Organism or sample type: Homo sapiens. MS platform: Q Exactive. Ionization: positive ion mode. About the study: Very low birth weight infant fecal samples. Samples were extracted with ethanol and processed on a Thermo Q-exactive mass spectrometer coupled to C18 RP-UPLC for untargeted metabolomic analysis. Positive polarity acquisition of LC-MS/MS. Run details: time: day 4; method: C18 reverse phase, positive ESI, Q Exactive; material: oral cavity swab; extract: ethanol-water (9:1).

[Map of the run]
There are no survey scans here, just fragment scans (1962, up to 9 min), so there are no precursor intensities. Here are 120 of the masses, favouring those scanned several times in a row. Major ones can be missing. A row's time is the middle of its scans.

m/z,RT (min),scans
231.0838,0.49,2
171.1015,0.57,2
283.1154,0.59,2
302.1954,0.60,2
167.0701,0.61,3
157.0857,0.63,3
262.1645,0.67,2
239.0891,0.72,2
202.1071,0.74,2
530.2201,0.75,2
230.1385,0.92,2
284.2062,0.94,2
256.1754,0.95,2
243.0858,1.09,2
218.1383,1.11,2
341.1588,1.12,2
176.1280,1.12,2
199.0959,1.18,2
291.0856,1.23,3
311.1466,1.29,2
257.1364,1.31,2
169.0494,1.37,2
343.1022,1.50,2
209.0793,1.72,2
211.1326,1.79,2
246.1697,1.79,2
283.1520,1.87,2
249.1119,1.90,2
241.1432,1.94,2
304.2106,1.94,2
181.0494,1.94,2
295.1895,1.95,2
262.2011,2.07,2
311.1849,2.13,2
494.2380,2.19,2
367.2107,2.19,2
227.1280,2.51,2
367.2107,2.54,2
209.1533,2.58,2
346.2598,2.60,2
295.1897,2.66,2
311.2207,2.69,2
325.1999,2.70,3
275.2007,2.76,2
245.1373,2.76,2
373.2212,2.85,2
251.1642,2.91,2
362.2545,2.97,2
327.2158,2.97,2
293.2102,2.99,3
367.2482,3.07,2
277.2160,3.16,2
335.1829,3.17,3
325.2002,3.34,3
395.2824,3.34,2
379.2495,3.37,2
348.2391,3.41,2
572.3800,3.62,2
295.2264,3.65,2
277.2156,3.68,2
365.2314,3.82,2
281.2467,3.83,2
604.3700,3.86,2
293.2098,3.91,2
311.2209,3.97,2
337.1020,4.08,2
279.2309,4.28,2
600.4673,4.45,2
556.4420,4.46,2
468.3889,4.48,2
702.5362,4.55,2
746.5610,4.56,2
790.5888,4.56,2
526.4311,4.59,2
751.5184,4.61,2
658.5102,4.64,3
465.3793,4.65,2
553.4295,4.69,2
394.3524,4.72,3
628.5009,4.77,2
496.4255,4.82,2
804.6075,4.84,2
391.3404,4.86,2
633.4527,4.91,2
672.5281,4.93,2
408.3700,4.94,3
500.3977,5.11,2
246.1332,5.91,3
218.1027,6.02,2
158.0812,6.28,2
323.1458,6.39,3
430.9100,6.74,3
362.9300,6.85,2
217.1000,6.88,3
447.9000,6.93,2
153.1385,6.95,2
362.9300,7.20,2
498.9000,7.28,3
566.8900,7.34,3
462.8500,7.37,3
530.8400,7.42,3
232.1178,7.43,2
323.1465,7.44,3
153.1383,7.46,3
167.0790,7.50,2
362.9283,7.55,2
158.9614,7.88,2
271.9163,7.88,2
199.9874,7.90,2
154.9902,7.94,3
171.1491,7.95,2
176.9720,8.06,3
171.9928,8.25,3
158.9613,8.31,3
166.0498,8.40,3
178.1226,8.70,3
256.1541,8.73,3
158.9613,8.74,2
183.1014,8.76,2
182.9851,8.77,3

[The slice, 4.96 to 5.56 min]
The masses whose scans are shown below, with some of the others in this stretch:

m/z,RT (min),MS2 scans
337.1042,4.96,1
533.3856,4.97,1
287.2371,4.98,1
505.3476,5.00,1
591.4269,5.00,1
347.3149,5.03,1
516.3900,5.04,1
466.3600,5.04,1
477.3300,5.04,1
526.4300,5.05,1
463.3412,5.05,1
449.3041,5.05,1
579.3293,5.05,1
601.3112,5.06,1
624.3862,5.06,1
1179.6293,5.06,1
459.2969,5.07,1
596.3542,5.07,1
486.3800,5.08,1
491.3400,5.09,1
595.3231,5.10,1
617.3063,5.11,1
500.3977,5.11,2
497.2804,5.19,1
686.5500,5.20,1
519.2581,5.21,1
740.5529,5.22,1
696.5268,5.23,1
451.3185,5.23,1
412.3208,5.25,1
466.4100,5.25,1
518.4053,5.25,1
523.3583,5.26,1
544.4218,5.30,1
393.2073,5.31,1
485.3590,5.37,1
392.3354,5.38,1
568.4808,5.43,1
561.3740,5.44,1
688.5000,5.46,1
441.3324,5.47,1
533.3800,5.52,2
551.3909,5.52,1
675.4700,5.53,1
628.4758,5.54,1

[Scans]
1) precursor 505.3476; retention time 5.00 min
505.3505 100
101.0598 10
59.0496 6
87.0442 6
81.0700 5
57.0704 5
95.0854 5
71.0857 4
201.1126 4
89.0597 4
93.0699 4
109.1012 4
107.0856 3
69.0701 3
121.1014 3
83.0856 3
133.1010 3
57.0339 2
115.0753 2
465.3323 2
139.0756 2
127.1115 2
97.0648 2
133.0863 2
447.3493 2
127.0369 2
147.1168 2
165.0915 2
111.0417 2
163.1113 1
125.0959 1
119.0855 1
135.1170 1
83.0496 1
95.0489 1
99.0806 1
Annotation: Best ion formula, uncertain: C28H50NaO6+. Another ion of the same compound would help confirm this. Estimated probability 0.70.
Peak formulas, by exact mass:
- 57.0339 C3H5O+
- 57.0704 C4H9+
- 59.0496 C3H7O+
- 69.0701 C5H9+
- 71.0857 C5H11+
- 81.0700 C6H9+
- 83.0496 C5H7O+
- 83.0856 C6H11+
- 87.0442 C4H7O2+
- 93.0699 C7H9+
- 95.0489 C6H7O+
- 95.0854 C7H11+
- 97.0648 C6H9O+
- 99.0806 C6H11O+
- 101.0598 C5H9O2+
- 107.0856 C8H11+
- 109.1012 C8H13+
- 111.0417 C4H8NaO2+
- 115.0753 C6H11O2+
- 119.0855 C9H11+
- 127.0369 C4H8NaO3+
- 127.1115 C8H15O+
- 133.1010 C10H13+
- 135.1170 C10H15+
- 139.0756 C8H11O2+
- 147.1168 C11H15+
- 163.1113 C11H15O+
- 165.0915 C10H13O2+
- 201.1126 C10H17O4+
- 447.3493 C28H47O4+
- 505.3505 C28H50NaO6+ precursor

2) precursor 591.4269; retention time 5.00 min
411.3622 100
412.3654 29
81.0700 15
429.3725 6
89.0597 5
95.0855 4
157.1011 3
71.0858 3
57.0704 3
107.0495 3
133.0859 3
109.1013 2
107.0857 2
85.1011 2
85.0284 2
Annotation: Likely formula C35H58O7 ([M+H]+, ion C35H59O7+). Estimated probability 0.86. Likely class: Steroids and steroid derivatives.
Peak formulas, by exact mass:
- 81.0700 C6H9+
- 95.0855 C7H11+
- 411.3622 C29H47O+
- 429.3725 C29H49O2+
Ranked candidates for C35H58O7 [M+H]+:
- CCC(CCC(C)C1CCC2C3C(=O)C=C4CC(OC5OC(CO)C(O)C(O)C5O)CCC4(C)C3CCC12C)C(C)C (0.49)
- other (0.51)

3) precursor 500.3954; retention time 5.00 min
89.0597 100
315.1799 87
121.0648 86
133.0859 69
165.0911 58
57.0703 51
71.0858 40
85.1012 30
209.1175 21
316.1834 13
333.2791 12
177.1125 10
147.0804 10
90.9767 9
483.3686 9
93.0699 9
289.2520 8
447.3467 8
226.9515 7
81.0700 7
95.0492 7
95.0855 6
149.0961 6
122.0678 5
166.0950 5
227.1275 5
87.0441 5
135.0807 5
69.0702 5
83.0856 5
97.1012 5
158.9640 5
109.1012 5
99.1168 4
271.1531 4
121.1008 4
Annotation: Likely formula C28H50O6 ([M+NH4]+, ion C28H54NO6+). A better scan would help confirm this. Estimated probability 0.86.
Peak formulas, by exact mass:
- 57.0703 C4H9+
- 69.0702 C5H9+
- 71.0858 C5H11+
- 81.0700 C6H9+
- 83.0856 C6H11+
- 85.1012 C6H13+
- 87.0441 C4H7O2+
- 93.0699 C7H9+
- 95.0492 C6H7O+
- 95.0855 C7H11+
- 97.1012 C7H13+
- 109.1012 C8H13+
- 121.0648 C8H9O+
- 147.0804 C10H11O+
- 149.0961 C10H13O+
- 165.0911 C10H13O2+
- 209.1175 C12H17O3+
- 227.1275 C12H19O4+
- 315.1799 C16H27O6+
- 447.3467 C28H47O4+ (2 H2O + NH3 lost)
- 483.3686 C28H51O6+ (NH3 lost)
Ranked candidates for C28H50O6 [M+NH4]+:
- CCCCCCCCCCCCc1ccc(OCCOCCOCCOCCOCCO)cc1 (0.13)
- CCCCCCCCCC(C)(C)c1ccc(OCCOCCOCCOCCOCCO)cc1 (in silico) (0.04)
- other (0.83)

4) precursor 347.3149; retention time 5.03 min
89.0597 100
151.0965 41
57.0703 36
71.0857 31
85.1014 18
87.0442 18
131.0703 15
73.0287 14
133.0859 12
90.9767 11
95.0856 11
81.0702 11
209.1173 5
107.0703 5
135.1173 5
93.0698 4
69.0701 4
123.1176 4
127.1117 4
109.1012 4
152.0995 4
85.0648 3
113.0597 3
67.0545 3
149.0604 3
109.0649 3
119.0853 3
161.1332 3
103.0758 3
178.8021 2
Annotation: Tentatively 2-[2-(2-tetradecoxyethoxy)ethoxy]ethanol, CCCCCCCCCCCCCCOCCOCCOCCO or a related isomer (C20H42O4, [M+H]+). Estimated probability 0.68. Likely class: Organooxygen compounds.
Peak formulas, by exact mass:
- 57.0703 C4H9+
- 71.0857 C5H11+
- 73.0287 C3H5O2+
- 81.0702 C6H9+
- 85.1014 C6H13+
- 87.0442 C4H7O2+
- 93.0698 C7H9+
- 95.0856 C7H11+
- 107.0703 C4H11O3+
- 131.0703 C6H11O3+
- 135.1173 C10H15+
- 151.0965 C6H15O4+

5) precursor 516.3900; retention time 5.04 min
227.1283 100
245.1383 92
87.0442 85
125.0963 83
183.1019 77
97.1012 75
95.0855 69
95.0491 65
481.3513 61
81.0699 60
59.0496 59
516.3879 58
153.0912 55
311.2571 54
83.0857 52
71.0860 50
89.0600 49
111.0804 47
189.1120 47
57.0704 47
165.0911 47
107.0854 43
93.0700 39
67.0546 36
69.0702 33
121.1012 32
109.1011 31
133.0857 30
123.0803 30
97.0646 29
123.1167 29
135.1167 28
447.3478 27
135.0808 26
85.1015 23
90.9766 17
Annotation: Best ion formula, uncertain: C28H54NO7+.
Peak formulas, by exact mass:
- 57.0704 C4H9+
- 59.0496 C3H7O+
- 67.0546 C5H7+
- 69.0702 C5H9+
- 71.0860 C5H11+
- 81.0699 C6H9+
- 83.0857 C6H11+
- 85.1015 C6H13+
- 87.0442 C4H7O2+
- 93.0700 C7H9+
- 95.0491 C6H7O+
- 95.0855 C7H11+
- 97.0646 C6H9O+
- 97.1012 C7H13+
- 107.0854 C8H11+
- 109.1011 C8H13+
- 111.0804 C7H11O+
- 123.1167 C9H15+
- 135.1167 C10H15+
- 153.0912 C9H13O2+
- 165.0911 C10H13O2+
- 183.1019 C10H15O3+
- 189.1120 C9H17O4+
- 227.1283 C12H19O4+
- 245.1383 C12H21O5+
- 311.2571 C19H35O3+
- 481.3513 C28H49O6+ (H2O + NH3 lost)
- 516.3879 C28H54NO7+ precursor

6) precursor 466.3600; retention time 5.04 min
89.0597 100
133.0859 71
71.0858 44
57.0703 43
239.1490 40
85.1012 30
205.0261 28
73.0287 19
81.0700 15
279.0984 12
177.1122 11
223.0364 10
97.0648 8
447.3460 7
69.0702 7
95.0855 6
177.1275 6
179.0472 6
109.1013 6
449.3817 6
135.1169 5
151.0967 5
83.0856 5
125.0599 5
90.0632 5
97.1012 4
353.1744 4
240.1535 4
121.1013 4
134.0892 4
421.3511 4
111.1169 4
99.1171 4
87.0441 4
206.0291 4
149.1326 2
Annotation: Small ions: 135.1169 C10H15+, 109.1013 C8H13+, 95.0855 C7H11+, 89.0597 C4H9O2+, 85.1012 C6H13+, 83.0856 C6H11+, 81.0700 C6H9+, 73.0287 C3H5O2+, 71.0858 C5H11+, 69.0702 C5H9+, 57.0703 C4H9+. Possible markers: 89.0597 (polyethylene glycol unit).

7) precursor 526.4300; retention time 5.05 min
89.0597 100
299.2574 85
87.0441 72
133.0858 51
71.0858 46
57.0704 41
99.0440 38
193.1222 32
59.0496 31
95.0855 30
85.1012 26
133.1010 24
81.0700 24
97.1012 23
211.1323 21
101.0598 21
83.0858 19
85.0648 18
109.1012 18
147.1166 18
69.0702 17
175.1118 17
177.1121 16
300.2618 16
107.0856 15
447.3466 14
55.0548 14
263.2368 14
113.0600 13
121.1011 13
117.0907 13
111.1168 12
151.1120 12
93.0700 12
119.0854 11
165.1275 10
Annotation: Likely formula C27H56O8 ([M+NH4]+, ion C27H60NO8+). A better scan would help confirm this. Estimated probability 0.75.
Peak formulas, by exact mass:
- 55.0548 C4H7+
- 57.0704 C4H9+
- 59.0496 C3H7O+
- 69.0702 C5H9+
- 71.0858 C5H11+
- 81.0700 C6H9+
- 83.0858 C6H11+
- 85.0648 C5H9O+
- 85.1012 C6H13+
- 87.0441 C4H7O2+
- 93.0700 C7H9+
- 95.0855 C7H11+
- 97.1012 C7H13+
- 99.0440 C5H7O2+
- 101.0598 C5H9O2+
- 107.0856 C8H11+
- 109.1012 C8H13+
- 111.1168 C8H15+
- 113.0600 C6H9O2+
- 117.0907 C6H13O2+
- 119.0854 C9H11+
- 133.1010 C10H13+
- 147.1166 C11H15+
- 151.1120 C10H15O+
- 165.1275 C11H17O+
- 175.1118 C12H15O+
- 193.1222 C12H17O2+
- 211.1323 C12H19O3+
- 263.2368 C18H31O+
Ranked candidates for C27H56O8 [M+NH4]+:
- CCCCCCCCCCCCCOCCOCCOCCOCCOCCOCCOCCO (0.49)
- CC(C)CCCCCCCCCCOCCOCCOCCOCCOCCOCCOCCO (0.03)
- other (0.48)

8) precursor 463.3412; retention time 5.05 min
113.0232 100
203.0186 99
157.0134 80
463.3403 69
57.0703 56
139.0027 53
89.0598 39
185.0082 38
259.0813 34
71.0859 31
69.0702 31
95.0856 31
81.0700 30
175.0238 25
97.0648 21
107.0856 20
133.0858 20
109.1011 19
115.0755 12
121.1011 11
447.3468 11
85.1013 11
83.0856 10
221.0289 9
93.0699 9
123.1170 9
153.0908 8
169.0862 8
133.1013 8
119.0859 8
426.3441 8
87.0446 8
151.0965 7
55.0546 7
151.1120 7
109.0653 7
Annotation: Best ion formula, uncertain: C28H47O5+. Estimated probability 0.73.
Peak formulas, by exact mass:
- 55.0546 C4H7+
- 57.0703 C4H9+
- 69.0702 C5H9+
- 71.0859 C5H11+
- 81.0700 C6H9+
- 83.0856 C6H11+
- 85.1013 C6H13+
- 87.0446 C4H7O2+
- 93.0699 C7H9+
- 95.0856 C7H11+
- 97.0648 C6H9O+
- 107.0856 C8H11+
- 109.0653 C7H9O+
- 109.1011 C8H13+
- 113.0232 C5H5O3+
- 115.0755 C6H11O2+
- 119.0859 C9H11+
- 123.1170 C9H15+
- 133.1013 C10H13+
- 151.0965 C6H15O4+
- 151.1120 C10H15O+
- 153.0908 C9H13O2+
- 157.0134 C6H5O5+
- 169.0862 C9H13O3+
- 463.3403 C28H47O5+ precursor

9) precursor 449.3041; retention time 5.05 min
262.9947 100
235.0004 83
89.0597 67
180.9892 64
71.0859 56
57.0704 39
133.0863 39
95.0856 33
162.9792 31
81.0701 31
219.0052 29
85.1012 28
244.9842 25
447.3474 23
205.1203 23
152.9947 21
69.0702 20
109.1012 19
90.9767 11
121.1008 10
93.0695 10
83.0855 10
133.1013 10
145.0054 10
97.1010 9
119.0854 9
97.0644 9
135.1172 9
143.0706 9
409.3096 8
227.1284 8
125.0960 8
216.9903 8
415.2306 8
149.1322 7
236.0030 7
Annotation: Likely formula C28H42O3 ([M+Na]+, ion C28H42NaO3+). A better scan would help confirm this. Estimated probability 0.70.
Peak formulas, by exact mass:
- 57.0704 C4H9+
- 69.0702 C5H9+
- 71.0859 C5H11+
- 81.0701 C6H9+
- 83.0855 C6H11+
- 85.1012 C6H13+
- 93.0695 C7H9+
- 95.0856 C7H11+
- 97.0644 C6H9O+
- 97.1010 C7H13+
- 109.1012 C8H13+
- 119.0854 C9H11+
- 133.1013 C10H13+
- 135.1172 C10H15+
- 143.0706 C7H11O3+
- 149.1322 C11H17+
- 205.1203 C11H18NaO2+

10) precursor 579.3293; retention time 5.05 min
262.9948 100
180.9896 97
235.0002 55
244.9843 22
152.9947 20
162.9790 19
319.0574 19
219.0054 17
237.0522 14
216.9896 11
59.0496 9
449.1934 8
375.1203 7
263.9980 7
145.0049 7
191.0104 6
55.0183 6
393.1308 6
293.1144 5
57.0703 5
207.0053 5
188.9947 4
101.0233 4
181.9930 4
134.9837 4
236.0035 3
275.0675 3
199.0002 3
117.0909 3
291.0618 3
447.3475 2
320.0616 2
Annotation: Best ion formula, uncertain: C28H52O10P+. Estimated probability 0.67.
Peak formulas, by exact mass:
- 55.0183 C3H3O+
- 57.0703 C4H9+
- 59.0496 C3H7O+
- 145.0049 C5H6O3P+
- 152.9947 C3H6O5P+
- 162.9790 C4H4O5P+
- 180.9896 C4H6O6P+
- 188.9947 C6H6O5P+
- 191.0104 C6H8O5P+
- 207.0053 C6H8O6P+
- 216.9896 C7H6O6P+
- 219.0054 C7H8O6P+
- 235.0002 C7H8O7P+
- 237.0522 C8H14O6P+
- 244.9843 C8H6O7P+
- 262.9948 C8H8O8P+
- 293.1144 C12H22O6P+
- 393.1308 C16H26O9P+
- 449.1934 C20H34O9P+

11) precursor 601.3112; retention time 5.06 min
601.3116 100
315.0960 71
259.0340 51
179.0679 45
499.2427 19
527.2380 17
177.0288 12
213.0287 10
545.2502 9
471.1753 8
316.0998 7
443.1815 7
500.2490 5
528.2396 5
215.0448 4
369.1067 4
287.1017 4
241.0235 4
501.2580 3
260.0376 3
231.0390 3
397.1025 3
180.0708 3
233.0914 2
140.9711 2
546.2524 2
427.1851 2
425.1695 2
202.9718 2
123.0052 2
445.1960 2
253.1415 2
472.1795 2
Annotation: Likely formula C28H51O10P ([M+Na]+, ion C28H51NaO10P+). Estimated probability 0.84.
Peak formulas, by exact mass:
- 177.0288 C4H11NaO4P+
- 179.0679 C8H12NaO3+
- 213.0287 C7H11NaO4P+
- 215.0448 C7H13NaO4P+
- 231.0390 C7H13NaO5P+
- 241.0235 C8H11NaO5P+
- 259.0340 C8H13NaO6P+
- 287.1017 C11H21NaO5P+
- 315.0960 C12H21NaO6P+
- 369.1067 C15H23NaO7P+
- 443.1815 C19H33NaO8P+
- 471.1753 C20H33NaO9P+
- 527.2380 C24H41NaO9P+ (C4H10O lost)
- 545.2502 C24H43NaO10P+ (C4H8 lost)
- 601.3116 C28H51NaO10P+ precursor

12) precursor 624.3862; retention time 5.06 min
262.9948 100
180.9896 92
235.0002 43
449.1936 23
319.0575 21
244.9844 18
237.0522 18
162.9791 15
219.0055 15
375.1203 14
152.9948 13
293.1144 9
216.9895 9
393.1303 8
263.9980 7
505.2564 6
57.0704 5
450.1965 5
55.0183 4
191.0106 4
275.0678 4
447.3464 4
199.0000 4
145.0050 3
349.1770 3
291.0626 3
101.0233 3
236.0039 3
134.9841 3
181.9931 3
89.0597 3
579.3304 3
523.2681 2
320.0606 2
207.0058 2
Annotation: Best ion formula, uncertain: C30H59NO10P+. Estimated probability 0.67.
Peak formulas, by exact mass:
- 55.0183 C3H3O+
- 57.0704 C4H9+
- 152.9948 C3H6O5P+
- 162.9791 C4H4O5P+
- 180.9896 C4H6O6P+
- 191.0106 C6H8O5P+
- 216.9895 C7H6O6P+
- 219.0055 C7H8O6P+
- 235.0002 C7H8O7P+
- 237.0522 C8H14O6P+
- 244.9844 C8H6O7P+
- 262.9948 C8H8O8P+
- 293.1144 C12H22O6P+
- 319.0575 C12H16O8P+

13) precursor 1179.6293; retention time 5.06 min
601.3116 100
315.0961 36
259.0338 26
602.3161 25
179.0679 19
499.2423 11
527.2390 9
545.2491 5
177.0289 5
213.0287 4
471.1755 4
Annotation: Appears at about the same time as scan 11, and together they fit one molecule, C28H51O10P, as [M+Na]+ there and [2M+Na]+ here. That would make the ion C56H102NaO20P2+.

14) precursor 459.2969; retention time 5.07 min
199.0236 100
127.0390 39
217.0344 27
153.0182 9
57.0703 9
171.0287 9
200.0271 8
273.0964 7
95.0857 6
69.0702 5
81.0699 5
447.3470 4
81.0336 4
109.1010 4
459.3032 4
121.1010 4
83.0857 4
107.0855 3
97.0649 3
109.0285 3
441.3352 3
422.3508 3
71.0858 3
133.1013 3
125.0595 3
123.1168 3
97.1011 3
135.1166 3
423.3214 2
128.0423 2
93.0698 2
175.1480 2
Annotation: Likely formula C24H42O8 ([M+H]+, ion C24H43O8+). Estimated probability 0.82. Likely class: Carboxylic acids and derivatives. A better scan would help confirm this.
Peak formulas, by exact mass:
- 57.0703 C4H9+
- 69.0702 C5H9+
- 81.0336 C5H5O+
- 81.0699 C6H9+
- 95.0857 C7H11+
- 109.1010 C8H13+
- 127.0390 C6H7O3+
- 153.0182 C7H5O4+
- 171.0287 C7H7O5+
- 199.0236 C8H7O6+
- 217.0344 C8H9O7+
- 273.0964 C12H17O7+
Ranked candidates for C24H42O8 [M+H]+:
- tetrabutyl butane-1,2,3,4-tetracarboxylate, CCCCOC(=O)CC(C(=O)OCCCC)C(CC(=O)OCCCC)C(=O)OCCCC (0.30)
- tetrakis(2-methylpropyl) butane-1,2,3,4-tetracarboxylate, CC(C)COC(=O)CC(C(=O)OCC(C)C)C(CC(=O)OCC(C)C)C(=O)OCC(C)C (0.10)
- tetrabutan-2-yl butane-1,2,3,4-tetracarboxylate, CCC(C)OC(=O)CC(C(=O)OC(C)CC)C(CC(=O)OC(C)CC)C(=O)OC(C)CC (0.04)
- tetratert-butyl butane-1,2,3,4-tetracarboxylate, CC(C)(C)OC(=O)CC(C(=O)OC(C)(C)C)C(CC(=O)OC(C)(C)C)C(=O)OC(C)(C)C (0.03)
- other (0.53)

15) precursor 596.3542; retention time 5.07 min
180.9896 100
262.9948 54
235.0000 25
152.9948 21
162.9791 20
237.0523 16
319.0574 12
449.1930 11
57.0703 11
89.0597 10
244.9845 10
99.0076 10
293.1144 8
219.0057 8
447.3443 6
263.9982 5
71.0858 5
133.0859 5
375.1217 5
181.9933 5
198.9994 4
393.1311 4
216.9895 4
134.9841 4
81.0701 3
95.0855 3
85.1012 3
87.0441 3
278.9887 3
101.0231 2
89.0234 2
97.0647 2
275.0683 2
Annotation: Comes out with scan 11, and together they fit one molecule, C28H51O10P, as [M+Na]+ there and [M+NH4]+ here. So this ion is probably C28H55NO10P+.
Peak formulas, by exact mass:
- 57.0703 C4H9+
- 71.0858 C5H11+
- 89.0597 C4H9O2+
- 99.0076 C4H3O3+
- 133.0859 C6H13O3+
- 152.9948 C3H6O5P+
- 162.9791 C4H4O5P+
- 180.9896 C4H6O6P+
- 198.9994 C4H8O7P+
- 216.9895 C7H6O6P+
- 219.0057 C7H8O6P+
- 235.0000 C7H8O7P+
- 237.0523 C8H14O6P+
- 244.9845 C8H6O7P+
- 262.9948 C8H8O8P+
- 293.1144 C12H22O6P+
- 319.0574 C12H16O8P+
Ranked candidates for C28H51O10P [M+NH4]+:
- CCCCOC(=O)CC(C(=O)OCCCC)P(=O)(OCCCC)C(CC(=O)OCCCC)C(=O)OCCCC (in silico) (0.16)
- other (0.84)

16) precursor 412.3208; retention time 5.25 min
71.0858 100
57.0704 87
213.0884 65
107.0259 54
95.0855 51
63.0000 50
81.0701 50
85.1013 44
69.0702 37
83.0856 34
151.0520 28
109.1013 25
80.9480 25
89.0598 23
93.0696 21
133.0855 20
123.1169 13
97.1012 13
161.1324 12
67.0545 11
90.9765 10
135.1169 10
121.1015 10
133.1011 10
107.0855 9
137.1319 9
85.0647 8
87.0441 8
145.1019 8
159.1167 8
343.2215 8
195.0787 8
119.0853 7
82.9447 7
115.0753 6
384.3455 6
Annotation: Best ion formula, uncertain: C27H42NO2+. Estimated probability 0.57.
Peak formulas, by exact mass:
- 57.0704 C4H9+
- 67.0545 C5H7+
- 69.0702 C5H9+
- 71.0858 C5H11+
- 81.0701 C6H9+
- 83.0856 C6H11+
- 85.0647 C5H9O+
- 85.1013 C6H13+
- 87.0441 C4H7O2+
- 93.0696 C7H9+
- 95.0855 C7H11+
- 97.1012 C7H13+
- 107.0855 C8H11+
- 109.1013 C8H13+
- 115.0753 C6H11O2+
- 119.0853 C9H11+
- 123.1169 C9H15+
- 133.1011 C10H13+
- 135.1169 C10H15+
- 137.1319 C10H17+
- 145.1019 C11H13+
- 159.1167 C12H15+
- 161.1324 C12H17+

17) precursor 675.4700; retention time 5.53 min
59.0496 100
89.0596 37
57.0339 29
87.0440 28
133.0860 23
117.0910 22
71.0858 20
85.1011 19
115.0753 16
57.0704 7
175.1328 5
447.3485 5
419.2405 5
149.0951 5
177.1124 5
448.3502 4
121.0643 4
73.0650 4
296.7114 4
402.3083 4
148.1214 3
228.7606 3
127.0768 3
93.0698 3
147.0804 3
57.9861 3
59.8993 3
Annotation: Small ions: 89.0596 C4H9O2+, 87.0440 C4H7O2+, 85.1011 C6H13+, 71.0858 C5H11+, 59.0496 C3H7O+, 57.0704 C4H9+, 57.0339 C3H5O+. Possible markers: 89.0596 (polyethylene glycol unit).

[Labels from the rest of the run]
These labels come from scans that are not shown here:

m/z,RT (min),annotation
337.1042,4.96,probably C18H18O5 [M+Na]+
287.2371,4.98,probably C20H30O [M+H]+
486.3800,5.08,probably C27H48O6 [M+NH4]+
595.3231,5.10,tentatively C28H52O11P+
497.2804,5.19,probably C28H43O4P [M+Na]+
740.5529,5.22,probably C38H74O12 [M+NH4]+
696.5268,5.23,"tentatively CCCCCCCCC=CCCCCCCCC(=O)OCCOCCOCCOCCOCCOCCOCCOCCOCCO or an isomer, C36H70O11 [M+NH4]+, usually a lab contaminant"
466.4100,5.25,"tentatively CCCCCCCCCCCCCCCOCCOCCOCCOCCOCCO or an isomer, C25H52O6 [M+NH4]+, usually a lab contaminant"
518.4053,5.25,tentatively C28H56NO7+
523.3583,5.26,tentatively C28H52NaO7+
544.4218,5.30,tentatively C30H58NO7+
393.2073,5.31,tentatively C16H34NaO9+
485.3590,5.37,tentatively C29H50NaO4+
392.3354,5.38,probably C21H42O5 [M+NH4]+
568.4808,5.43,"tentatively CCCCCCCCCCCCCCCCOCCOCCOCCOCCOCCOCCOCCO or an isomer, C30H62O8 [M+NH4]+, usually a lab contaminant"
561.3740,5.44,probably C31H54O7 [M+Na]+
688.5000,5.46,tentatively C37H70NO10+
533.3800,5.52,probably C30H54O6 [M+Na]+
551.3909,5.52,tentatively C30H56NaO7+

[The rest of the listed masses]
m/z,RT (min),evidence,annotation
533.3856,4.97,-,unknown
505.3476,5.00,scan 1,tentatively C28H50NaO6+
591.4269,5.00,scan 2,probably C35H58O7 [M+H]+
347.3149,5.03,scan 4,"tentatively 2-[2-(2-tetradecoxyethoxy)ethoxy]ethanol or an isomer, C20H42O4 [M+H]+, usually a lab contaminant"
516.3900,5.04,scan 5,tentatively C28H54NO7+
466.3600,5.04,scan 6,unknown
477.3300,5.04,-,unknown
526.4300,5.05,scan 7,probably C27H56O8 [M+NH4]+
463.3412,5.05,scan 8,tentatively C28H47O5+
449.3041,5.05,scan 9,probably C28H42O3 [M+Na]+
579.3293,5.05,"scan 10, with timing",probably [M+H]+ of the molecule that gives 596.3542 (C28H51O10P)
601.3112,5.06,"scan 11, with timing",probably [M+Na]+ of the molecule that gives 596.3542 (C28H51O10P)
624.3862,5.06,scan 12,tentatively C30H59NO10P+
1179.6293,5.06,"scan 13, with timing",probably [2M+Na]+ of the molecule that gives 596.3542 (C28H51O10P)
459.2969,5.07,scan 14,probably C24H42O8 [M+H]+
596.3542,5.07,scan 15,probably C28H51O10P [M+NH4]+
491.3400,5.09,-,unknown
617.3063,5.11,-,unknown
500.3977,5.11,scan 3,probably C28H50O6 [M+NH4]+
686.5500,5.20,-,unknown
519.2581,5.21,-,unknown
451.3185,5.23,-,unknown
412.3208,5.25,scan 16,tentatively C27H42NO2+
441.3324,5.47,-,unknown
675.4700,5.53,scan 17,unknown
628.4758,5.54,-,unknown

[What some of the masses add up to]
- At 5.07 min, 4 masses probably come from one molecule, C28H51O10P: 596.3542 [M+NH4]+, 579.3293 [M+H]+, 601.3112 [M+Na]+ and 1179.6293 [2M+Na]+.